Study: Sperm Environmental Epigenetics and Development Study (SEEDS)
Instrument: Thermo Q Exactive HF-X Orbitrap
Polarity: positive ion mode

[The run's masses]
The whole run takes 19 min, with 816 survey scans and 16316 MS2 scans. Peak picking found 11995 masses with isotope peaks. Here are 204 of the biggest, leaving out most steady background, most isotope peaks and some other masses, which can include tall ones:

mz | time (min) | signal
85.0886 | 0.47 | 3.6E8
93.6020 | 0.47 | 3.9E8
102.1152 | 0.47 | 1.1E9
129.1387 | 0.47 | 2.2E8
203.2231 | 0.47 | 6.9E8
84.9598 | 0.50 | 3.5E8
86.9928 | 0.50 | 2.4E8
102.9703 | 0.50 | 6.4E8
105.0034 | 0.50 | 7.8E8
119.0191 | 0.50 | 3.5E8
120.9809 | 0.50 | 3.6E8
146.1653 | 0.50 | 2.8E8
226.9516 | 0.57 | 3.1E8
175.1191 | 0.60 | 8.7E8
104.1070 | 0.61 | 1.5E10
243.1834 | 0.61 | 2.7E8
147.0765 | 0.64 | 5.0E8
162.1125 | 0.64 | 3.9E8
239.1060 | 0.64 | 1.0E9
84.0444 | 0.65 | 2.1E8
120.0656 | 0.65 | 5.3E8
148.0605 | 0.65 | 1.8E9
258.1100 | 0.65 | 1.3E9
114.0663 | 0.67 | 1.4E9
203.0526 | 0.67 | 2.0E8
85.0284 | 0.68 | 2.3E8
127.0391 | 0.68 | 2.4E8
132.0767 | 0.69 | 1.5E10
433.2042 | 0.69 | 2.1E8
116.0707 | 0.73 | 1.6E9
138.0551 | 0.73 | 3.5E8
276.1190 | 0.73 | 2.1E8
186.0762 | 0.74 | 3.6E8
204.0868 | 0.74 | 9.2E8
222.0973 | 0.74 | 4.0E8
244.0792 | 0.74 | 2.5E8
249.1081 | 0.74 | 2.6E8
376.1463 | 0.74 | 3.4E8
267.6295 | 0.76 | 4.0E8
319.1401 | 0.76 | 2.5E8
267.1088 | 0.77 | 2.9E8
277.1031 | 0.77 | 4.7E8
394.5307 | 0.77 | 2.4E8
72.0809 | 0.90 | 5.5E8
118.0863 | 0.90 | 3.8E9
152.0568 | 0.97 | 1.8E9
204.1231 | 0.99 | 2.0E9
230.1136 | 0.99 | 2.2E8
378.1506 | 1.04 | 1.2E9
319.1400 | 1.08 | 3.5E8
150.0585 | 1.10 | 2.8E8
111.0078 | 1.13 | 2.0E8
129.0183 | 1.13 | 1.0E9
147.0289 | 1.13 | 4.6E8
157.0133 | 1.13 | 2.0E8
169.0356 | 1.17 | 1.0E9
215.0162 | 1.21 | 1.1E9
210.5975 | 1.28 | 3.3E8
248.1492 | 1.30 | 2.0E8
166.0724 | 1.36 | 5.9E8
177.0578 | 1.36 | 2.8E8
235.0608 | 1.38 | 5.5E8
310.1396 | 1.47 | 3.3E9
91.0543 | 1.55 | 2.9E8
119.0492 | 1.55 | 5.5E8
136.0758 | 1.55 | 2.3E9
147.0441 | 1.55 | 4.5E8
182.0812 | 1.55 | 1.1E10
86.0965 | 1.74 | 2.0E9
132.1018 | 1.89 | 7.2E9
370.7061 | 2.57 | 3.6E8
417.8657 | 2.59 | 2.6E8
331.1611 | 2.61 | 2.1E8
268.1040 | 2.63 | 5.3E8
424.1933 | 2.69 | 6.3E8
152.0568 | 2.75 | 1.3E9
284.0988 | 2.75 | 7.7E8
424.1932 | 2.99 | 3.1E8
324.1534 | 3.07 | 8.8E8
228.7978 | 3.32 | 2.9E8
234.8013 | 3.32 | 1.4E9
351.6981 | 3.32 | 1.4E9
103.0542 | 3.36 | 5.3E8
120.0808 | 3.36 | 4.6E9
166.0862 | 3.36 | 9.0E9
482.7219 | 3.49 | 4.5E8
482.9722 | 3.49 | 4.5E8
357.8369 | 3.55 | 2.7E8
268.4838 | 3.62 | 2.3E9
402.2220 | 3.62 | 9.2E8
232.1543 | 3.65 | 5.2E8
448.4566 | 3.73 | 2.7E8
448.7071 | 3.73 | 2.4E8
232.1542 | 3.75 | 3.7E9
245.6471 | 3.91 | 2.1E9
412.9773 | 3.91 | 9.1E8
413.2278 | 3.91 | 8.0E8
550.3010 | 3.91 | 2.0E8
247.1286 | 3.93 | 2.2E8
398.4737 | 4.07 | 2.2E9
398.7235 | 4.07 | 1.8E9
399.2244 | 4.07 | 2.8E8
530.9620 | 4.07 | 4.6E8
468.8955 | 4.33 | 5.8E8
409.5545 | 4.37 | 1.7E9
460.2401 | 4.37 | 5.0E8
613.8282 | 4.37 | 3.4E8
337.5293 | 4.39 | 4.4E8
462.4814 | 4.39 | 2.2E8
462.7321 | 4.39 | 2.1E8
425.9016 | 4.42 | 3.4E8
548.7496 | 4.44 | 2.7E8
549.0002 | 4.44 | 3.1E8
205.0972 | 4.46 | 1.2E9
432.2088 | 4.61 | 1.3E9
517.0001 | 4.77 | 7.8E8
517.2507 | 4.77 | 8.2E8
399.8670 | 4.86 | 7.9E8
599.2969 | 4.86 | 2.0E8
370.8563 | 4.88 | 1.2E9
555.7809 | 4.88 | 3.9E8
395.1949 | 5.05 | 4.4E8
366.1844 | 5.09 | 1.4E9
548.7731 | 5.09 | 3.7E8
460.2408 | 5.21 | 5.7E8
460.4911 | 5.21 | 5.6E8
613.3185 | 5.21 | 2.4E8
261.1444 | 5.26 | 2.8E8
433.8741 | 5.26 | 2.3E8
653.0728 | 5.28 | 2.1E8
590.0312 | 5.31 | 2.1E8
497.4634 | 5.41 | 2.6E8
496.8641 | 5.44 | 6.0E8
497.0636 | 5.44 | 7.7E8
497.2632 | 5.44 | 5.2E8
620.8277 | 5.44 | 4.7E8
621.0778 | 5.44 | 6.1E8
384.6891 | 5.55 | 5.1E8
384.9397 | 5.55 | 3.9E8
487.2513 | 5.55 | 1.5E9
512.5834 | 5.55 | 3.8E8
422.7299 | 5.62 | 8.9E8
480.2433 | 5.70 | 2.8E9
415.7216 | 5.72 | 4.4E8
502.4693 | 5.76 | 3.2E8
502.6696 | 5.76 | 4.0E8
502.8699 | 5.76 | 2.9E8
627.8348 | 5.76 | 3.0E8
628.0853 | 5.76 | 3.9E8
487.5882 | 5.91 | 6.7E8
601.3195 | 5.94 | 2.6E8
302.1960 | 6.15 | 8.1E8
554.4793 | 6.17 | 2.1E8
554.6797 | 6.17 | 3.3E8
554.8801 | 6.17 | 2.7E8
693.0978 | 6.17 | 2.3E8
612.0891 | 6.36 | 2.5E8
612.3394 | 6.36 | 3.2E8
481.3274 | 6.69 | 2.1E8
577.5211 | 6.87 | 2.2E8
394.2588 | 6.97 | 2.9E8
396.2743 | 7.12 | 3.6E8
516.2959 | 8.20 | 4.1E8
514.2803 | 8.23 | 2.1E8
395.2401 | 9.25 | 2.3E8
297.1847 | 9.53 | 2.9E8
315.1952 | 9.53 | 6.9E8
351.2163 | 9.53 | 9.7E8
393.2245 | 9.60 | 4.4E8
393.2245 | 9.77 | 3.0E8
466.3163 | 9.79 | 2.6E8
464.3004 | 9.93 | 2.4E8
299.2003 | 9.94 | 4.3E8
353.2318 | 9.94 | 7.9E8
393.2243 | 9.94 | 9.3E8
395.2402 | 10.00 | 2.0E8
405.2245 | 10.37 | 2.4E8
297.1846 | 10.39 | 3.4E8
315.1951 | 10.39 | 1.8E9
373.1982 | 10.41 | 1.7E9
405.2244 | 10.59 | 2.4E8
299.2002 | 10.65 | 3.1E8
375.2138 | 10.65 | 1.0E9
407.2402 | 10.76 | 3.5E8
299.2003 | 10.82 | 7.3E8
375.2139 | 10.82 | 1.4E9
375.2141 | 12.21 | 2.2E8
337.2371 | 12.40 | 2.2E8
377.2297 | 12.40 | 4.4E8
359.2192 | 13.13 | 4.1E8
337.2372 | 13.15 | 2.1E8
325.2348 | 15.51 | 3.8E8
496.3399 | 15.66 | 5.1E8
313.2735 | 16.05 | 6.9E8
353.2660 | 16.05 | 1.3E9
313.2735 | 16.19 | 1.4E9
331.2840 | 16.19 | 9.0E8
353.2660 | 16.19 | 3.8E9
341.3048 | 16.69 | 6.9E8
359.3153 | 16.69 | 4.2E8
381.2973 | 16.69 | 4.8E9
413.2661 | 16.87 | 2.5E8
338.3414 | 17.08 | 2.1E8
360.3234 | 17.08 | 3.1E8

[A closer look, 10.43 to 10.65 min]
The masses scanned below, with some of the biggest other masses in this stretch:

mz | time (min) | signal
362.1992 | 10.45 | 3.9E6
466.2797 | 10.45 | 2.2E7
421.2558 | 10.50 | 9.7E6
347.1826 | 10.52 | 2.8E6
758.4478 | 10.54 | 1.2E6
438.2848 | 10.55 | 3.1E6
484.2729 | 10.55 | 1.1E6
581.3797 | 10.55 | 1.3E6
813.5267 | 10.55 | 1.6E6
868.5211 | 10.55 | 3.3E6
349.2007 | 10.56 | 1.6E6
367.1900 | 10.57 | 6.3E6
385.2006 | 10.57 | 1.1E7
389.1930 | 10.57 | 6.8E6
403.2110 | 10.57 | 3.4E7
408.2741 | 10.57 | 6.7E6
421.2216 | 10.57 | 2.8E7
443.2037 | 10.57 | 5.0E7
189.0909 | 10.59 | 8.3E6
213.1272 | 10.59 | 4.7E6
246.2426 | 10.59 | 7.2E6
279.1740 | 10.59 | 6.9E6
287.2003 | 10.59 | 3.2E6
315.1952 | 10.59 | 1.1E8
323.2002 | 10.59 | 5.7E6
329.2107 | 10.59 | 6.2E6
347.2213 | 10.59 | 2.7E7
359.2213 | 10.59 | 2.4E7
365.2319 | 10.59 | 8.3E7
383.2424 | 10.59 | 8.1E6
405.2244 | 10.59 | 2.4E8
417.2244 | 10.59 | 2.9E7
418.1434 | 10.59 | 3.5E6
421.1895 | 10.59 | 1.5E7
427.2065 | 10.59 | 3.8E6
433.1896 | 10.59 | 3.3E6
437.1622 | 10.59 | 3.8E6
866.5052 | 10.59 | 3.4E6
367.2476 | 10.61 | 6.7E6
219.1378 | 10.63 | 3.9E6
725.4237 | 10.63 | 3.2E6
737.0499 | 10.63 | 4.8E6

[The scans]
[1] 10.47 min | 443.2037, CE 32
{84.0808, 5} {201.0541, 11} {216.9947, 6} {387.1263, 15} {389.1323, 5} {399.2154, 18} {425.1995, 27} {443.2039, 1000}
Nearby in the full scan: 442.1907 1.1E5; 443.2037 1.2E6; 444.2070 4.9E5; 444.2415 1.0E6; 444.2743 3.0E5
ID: Neutral losses: CO2 to 399.2154. Fragments with one fitting formula: 84.0808 C5H10N+. Commonly read as 84.0808 (lysine or pipecolate immonium), though other structures fit.

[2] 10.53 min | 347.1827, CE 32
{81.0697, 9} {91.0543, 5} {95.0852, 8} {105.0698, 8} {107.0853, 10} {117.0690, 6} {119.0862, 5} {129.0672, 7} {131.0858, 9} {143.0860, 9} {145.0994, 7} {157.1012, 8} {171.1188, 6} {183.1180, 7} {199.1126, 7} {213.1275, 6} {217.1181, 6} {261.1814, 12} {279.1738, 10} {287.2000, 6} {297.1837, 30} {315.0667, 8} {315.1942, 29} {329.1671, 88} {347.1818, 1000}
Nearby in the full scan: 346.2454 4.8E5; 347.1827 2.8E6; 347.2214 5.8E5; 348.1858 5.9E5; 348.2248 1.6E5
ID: Assigned product ions: 143.0860 C11H11+, 131.0858 C10H11+, 107.0853 C8H11+, 81.0697 C6H9+. C18H28NaO5+; most likely C18H28O5 as [M+Na]+. No structure assigned.

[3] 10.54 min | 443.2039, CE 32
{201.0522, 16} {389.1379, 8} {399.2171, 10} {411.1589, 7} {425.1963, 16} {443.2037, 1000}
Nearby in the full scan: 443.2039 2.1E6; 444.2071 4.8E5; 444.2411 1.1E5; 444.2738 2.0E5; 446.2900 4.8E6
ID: Tentative composition C23H32NaO7+.

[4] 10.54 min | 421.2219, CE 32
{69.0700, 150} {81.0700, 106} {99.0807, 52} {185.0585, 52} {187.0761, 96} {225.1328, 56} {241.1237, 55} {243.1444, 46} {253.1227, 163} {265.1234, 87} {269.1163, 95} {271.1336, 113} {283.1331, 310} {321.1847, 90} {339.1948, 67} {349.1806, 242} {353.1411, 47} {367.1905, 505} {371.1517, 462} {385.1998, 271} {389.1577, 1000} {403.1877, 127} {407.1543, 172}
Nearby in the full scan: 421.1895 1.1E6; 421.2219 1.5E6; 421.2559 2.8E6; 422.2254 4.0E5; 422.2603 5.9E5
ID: Ion formula C23H33O7+; adduct and structure open. Some main peaks are unassigned, so the spectrum may be mixed. The spectrum may be mixed.

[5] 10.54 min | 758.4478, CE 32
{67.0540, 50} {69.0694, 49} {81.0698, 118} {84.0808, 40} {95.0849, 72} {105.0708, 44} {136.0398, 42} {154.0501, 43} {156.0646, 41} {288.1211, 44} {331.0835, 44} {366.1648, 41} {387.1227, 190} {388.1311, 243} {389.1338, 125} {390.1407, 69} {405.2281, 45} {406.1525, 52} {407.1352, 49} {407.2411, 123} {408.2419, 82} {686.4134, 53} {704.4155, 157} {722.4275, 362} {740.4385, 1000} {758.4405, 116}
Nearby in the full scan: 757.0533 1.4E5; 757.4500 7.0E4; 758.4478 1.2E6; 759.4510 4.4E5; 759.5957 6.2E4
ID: Fragment formulas: 740.4385 C42H62NO10+, 722.4275 C42H60NO9+, 704.4155 C42H58NO8+, 389.1338 C31H17+, 387.1227 C24H19O5+, 81.0698 C6H9+. Tentative composition C42H64NO11+. (p = 0.59)

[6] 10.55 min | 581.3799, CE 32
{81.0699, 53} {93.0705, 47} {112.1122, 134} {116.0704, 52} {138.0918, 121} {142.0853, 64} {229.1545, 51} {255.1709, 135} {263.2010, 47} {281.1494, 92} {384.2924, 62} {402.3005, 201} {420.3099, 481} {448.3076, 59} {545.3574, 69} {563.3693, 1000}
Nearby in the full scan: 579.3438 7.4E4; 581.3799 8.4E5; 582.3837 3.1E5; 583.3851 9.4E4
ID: Fragments: 563.3693 C31H51N2O7+, 420.3099 C25H42NO4+, 402.3005 C25H40NO3+, 255.1709 C13H23N2O3+. Tentative composition C31H53N2O8+. (p = 0.51)

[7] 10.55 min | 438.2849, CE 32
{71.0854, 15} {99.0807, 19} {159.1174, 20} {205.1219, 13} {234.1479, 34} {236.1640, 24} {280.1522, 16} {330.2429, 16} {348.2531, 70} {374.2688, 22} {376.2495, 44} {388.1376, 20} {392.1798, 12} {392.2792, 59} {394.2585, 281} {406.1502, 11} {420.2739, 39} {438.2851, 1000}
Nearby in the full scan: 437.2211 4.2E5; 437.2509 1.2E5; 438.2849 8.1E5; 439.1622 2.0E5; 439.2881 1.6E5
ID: Fragments: 420.2739 C24H38NO5+, 394.2585 C22H36NO5+, 392.2792 C23H38NO4+, 376.2495 C22H34NO4+, 348.2531 C21H34NO3+, 236.1640 C14H22NO2+. Ion formula C24H40NO6+; adduct and structure open. (p = 0.98) Likely class: Carboxylic acids and derivatives.

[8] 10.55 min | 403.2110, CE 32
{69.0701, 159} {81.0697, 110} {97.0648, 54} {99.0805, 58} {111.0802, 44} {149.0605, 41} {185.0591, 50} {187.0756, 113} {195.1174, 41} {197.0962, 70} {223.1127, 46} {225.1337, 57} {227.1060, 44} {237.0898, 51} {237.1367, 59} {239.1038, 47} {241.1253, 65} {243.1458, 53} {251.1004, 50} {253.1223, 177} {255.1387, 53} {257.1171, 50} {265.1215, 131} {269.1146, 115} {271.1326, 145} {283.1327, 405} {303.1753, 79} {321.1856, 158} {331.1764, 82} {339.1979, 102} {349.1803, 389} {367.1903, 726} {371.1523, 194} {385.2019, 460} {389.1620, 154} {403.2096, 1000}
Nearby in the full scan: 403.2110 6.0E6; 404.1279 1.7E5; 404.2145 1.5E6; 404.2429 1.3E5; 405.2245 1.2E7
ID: Comes out with scan 4, and the two masses fit one molecule, C23H32O7, as [M+H]+ there and [M+H-H2O]+ here. So this ion is probably C23H31O6+.

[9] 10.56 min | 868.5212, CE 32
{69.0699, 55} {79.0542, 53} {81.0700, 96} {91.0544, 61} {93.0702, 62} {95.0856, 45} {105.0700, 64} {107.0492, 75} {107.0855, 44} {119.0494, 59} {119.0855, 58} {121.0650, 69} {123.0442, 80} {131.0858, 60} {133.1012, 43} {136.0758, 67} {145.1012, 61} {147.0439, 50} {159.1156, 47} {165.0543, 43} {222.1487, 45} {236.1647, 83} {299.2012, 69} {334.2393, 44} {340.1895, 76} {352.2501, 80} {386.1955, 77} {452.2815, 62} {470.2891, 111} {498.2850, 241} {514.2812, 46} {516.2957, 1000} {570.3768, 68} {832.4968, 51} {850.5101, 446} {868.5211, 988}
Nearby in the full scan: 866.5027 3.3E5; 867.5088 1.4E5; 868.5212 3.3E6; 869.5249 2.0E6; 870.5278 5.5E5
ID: Neutral losses: H2O to 850.5101. Fragments with one fitting formula: 136.0758 C8H10NO+, 123.0442 C7H7O2+, 121.0650 C8H9O+, 107.0492 C7H7O+, 81.0700 C6H9+.

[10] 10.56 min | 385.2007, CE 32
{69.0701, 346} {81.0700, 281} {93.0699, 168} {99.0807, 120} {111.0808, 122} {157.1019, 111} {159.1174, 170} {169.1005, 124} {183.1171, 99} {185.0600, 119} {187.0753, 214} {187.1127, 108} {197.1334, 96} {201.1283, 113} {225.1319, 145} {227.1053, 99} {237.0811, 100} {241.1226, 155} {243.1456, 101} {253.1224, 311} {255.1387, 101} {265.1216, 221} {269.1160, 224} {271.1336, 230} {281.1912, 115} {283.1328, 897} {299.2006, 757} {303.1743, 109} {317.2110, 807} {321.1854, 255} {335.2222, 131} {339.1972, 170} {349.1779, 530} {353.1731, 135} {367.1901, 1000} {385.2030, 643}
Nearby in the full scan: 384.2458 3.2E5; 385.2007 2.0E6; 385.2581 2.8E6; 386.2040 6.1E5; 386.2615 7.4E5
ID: Peaks explained: 367.1901 C23H27O4+, 299.2006 C20H27O2+, 283.1328 C18H19O3+, 253.1224 C17H17O2+, 81.0700 C6H9+, 69.0701 C5H9+. Ion formula C23H29O5+; adduct and structure open. (p = 0.96)

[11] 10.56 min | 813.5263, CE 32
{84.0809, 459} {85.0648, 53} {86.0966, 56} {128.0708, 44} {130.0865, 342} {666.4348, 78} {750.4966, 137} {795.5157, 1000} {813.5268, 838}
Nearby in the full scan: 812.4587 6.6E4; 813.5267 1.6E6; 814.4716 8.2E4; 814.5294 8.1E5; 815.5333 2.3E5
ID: Fragments: 795.5157 C46H71N2O9+, 750.4966 C45H68NO8+, 130.0865 C6H12NO2+, 84.0809 C5H10N+. Tentative composition C46H73N2O10+. (p = 0.51)

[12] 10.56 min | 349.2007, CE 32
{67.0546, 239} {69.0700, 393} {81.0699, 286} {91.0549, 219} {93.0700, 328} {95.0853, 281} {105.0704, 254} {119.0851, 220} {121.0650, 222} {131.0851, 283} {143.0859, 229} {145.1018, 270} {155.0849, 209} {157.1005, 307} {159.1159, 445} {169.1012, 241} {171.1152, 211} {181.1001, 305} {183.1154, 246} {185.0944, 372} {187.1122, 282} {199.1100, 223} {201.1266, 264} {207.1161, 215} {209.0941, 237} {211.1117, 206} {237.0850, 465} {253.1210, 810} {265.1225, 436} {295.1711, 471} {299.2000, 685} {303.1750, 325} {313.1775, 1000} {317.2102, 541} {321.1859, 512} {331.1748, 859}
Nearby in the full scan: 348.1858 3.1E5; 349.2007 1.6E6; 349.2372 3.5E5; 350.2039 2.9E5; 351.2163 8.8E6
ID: Assigned ions: 265.1225 C18H17O2+, 69.0700 C5H9+. Tentative composition C20H29O5+.

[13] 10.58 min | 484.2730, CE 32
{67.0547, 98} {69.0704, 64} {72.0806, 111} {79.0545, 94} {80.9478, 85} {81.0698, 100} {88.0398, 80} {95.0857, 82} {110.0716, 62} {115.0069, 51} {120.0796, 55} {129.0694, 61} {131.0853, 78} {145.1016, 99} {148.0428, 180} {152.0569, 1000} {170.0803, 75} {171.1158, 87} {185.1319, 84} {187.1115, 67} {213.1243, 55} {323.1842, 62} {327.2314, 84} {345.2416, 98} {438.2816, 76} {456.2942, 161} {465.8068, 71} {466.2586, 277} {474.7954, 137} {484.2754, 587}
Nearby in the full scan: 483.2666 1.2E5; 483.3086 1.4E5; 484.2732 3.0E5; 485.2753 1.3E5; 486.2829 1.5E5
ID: Ion formula C25H42NO6S+; adduct and structure open. This scan alone may not settle the call. Some main peaks are unassigned, so the spectrum may be mixed.

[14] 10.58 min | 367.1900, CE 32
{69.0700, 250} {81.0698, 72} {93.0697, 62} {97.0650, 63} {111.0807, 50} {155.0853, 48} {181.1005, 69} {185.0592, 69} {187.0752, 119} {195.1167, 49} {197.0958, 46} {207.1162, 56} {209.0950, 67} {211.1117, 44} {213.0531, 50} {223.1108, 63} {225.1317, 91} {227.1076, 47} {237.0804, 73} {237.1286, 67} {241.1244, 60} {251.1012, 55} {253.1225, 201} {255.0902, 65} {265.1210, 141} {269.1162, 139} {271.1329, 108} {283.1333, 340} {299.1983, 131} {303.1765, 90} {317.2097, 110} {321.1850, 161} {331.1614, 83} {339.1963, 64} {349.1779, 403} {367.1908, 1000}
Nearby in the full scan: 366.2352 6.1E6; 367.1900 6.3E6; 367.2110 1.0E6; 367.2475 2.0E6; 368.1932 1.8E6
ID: Assigned ions: 283.1333 C18H19O3+, 69.0700 C5H9+. Ion formula C23H27O4+; adduct and structure open. (p = 0.99)

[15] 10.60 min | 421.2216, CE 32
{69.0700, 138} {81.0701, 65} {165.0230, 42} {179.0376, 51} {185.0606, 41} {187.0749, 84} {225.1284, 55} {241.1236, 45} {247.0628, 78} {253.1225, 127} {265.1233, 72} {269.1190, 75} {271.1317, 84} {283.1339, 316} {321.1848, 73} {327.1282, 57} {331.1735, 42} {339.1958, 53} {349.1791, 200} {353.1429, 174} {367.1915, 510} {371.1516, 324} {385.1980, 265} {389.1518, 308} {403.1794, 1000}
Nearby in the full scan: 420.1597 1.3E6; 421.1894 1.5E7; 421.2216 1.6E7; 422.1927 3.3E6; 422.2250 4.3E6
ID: Peaks explained: 367.1915 C23H27O4+, 349.1791 C23H25O3+, 187.0749 C12H11O2+, 69.0700 C5H9+. Ion formula C23H33O7+; adduct and structure open. The spectrum may be mixed.

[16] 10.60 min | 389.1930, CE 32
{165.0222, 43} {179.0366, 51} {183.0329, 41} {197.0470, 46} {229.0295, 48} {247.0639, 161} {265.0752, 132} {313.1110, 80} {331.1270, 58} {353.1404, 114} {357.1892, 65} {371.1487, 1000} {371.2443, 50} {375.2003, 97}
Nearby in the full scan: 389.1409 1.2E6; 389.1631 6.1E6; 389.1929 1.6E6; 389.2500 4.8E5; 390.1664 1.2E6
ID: Tentative composition C20H30NaO6+. Another ion of the same compound would help confirm this. The spectrum may be mixed.

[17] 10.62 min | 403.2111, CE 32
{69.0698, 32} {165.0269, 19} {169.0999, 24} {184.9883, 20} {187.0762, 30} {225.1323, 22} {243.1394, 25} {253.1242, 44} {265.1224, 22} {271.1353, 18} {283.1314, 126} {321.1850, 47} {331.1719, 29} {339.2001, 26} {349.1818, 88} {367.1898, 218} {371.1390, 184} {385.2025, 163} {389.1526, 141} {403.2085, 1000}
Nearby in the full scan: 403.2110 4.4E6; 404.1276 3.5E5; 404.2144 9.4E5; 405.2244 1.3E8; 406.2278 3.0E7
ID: Elutes with scan 4, and the two masses fit one molecule, C23H32O7, as [M+H]+ there and [M+H-H2O]+ here. Going by this scan only: Neutral losses: 2 H2O to 367.1898. Fragments with one fitting formula: 69.0698 C5H9+.

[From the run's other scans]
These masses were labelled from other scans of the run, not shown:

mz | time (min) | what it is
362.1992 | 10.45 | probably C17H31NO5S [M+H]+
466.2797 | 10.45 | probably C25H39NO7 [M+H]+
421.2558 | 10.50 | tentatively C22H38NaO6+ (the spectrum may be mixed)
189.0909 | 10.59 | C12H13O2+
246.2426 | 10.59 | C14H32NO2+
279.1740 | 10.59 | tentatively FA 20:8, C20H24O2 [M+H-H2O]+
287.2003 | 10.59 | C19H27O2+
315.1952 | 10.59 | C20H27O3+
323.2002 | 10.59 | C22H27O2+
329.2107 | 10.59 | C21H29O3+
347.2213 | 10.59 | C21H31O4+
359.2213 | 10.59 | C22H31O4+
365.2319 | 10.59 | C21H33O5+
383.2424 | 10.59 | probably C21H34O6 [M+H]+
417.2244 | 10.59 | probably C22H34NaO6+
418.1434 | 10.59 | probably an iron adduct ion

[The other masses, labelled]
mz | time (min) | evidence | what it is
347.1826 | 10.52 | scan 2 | probably C18H28O5 [M+Na]+
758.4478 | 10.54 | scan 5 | tentatively C42H64NO11+
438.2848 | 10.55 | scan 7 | C24H40NO6+
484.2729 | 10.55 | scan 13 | probably C25H42NO6S+ (the spectrum may be mixed)
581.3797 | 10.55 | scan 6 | tentatively C31H53N2O8+
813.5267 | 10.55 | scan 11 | tentatively C46H73N2O10+
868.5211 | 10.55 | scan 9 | unlabelled
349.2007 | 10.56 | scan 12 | tentatively C20H29O5+
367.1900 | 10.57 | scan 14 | C23H27O4+
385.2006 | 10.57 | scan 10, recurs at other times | C23H29O5+ (perhaps background, or a peak's tail)
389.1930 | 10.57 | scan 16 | tentatively C20H30NaO6+ (the spectrum may be mixed)
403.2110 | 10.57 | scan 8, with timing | probably [M+H-H2O]+ of the molecule that gives 421.2216 (C23H32O7)
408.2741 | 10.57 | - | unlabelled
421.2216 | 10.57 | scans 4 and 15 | probably C23H33O7+ (the spectrum may be mixed), which with 443.2037 and 403.2110 fits [M+H]+ of C23H32O7
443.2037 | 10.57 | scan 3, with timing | probably [M+Na]+ of the molecule that gives 421.2216 (C23H32O7)
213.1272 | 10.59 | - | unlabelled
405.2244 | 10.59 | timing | probably [M+Na]+ of the molecule that gives 383.2424 (C21H34O6)
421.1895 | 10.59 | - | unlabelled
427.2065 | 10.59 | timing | probably [M+2Na-H]+ of the molecule that gives 383.2424 (C21H34O6)
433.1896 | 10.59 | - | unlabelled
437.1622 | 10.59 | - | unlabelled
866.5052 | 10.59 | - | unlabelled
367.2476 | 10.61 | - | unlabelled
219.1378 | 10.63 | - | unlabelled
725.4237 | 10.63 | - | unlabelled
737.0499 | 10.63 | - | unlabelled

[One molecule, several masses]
- At 10.57 min, 3 masses probably come from one molecule, C23H32O7: 421.2216 [M+H]+, 443.2037 [M+Na]+ and 403.2110 [M+H-H2O]+.
- At 10.59 min, 3 masses probably come from one molecule, C21H34O6: 383.2424 [M+H]+, 405.2244 [M+Na]+ and 427.2065 [M+2Na-H]+.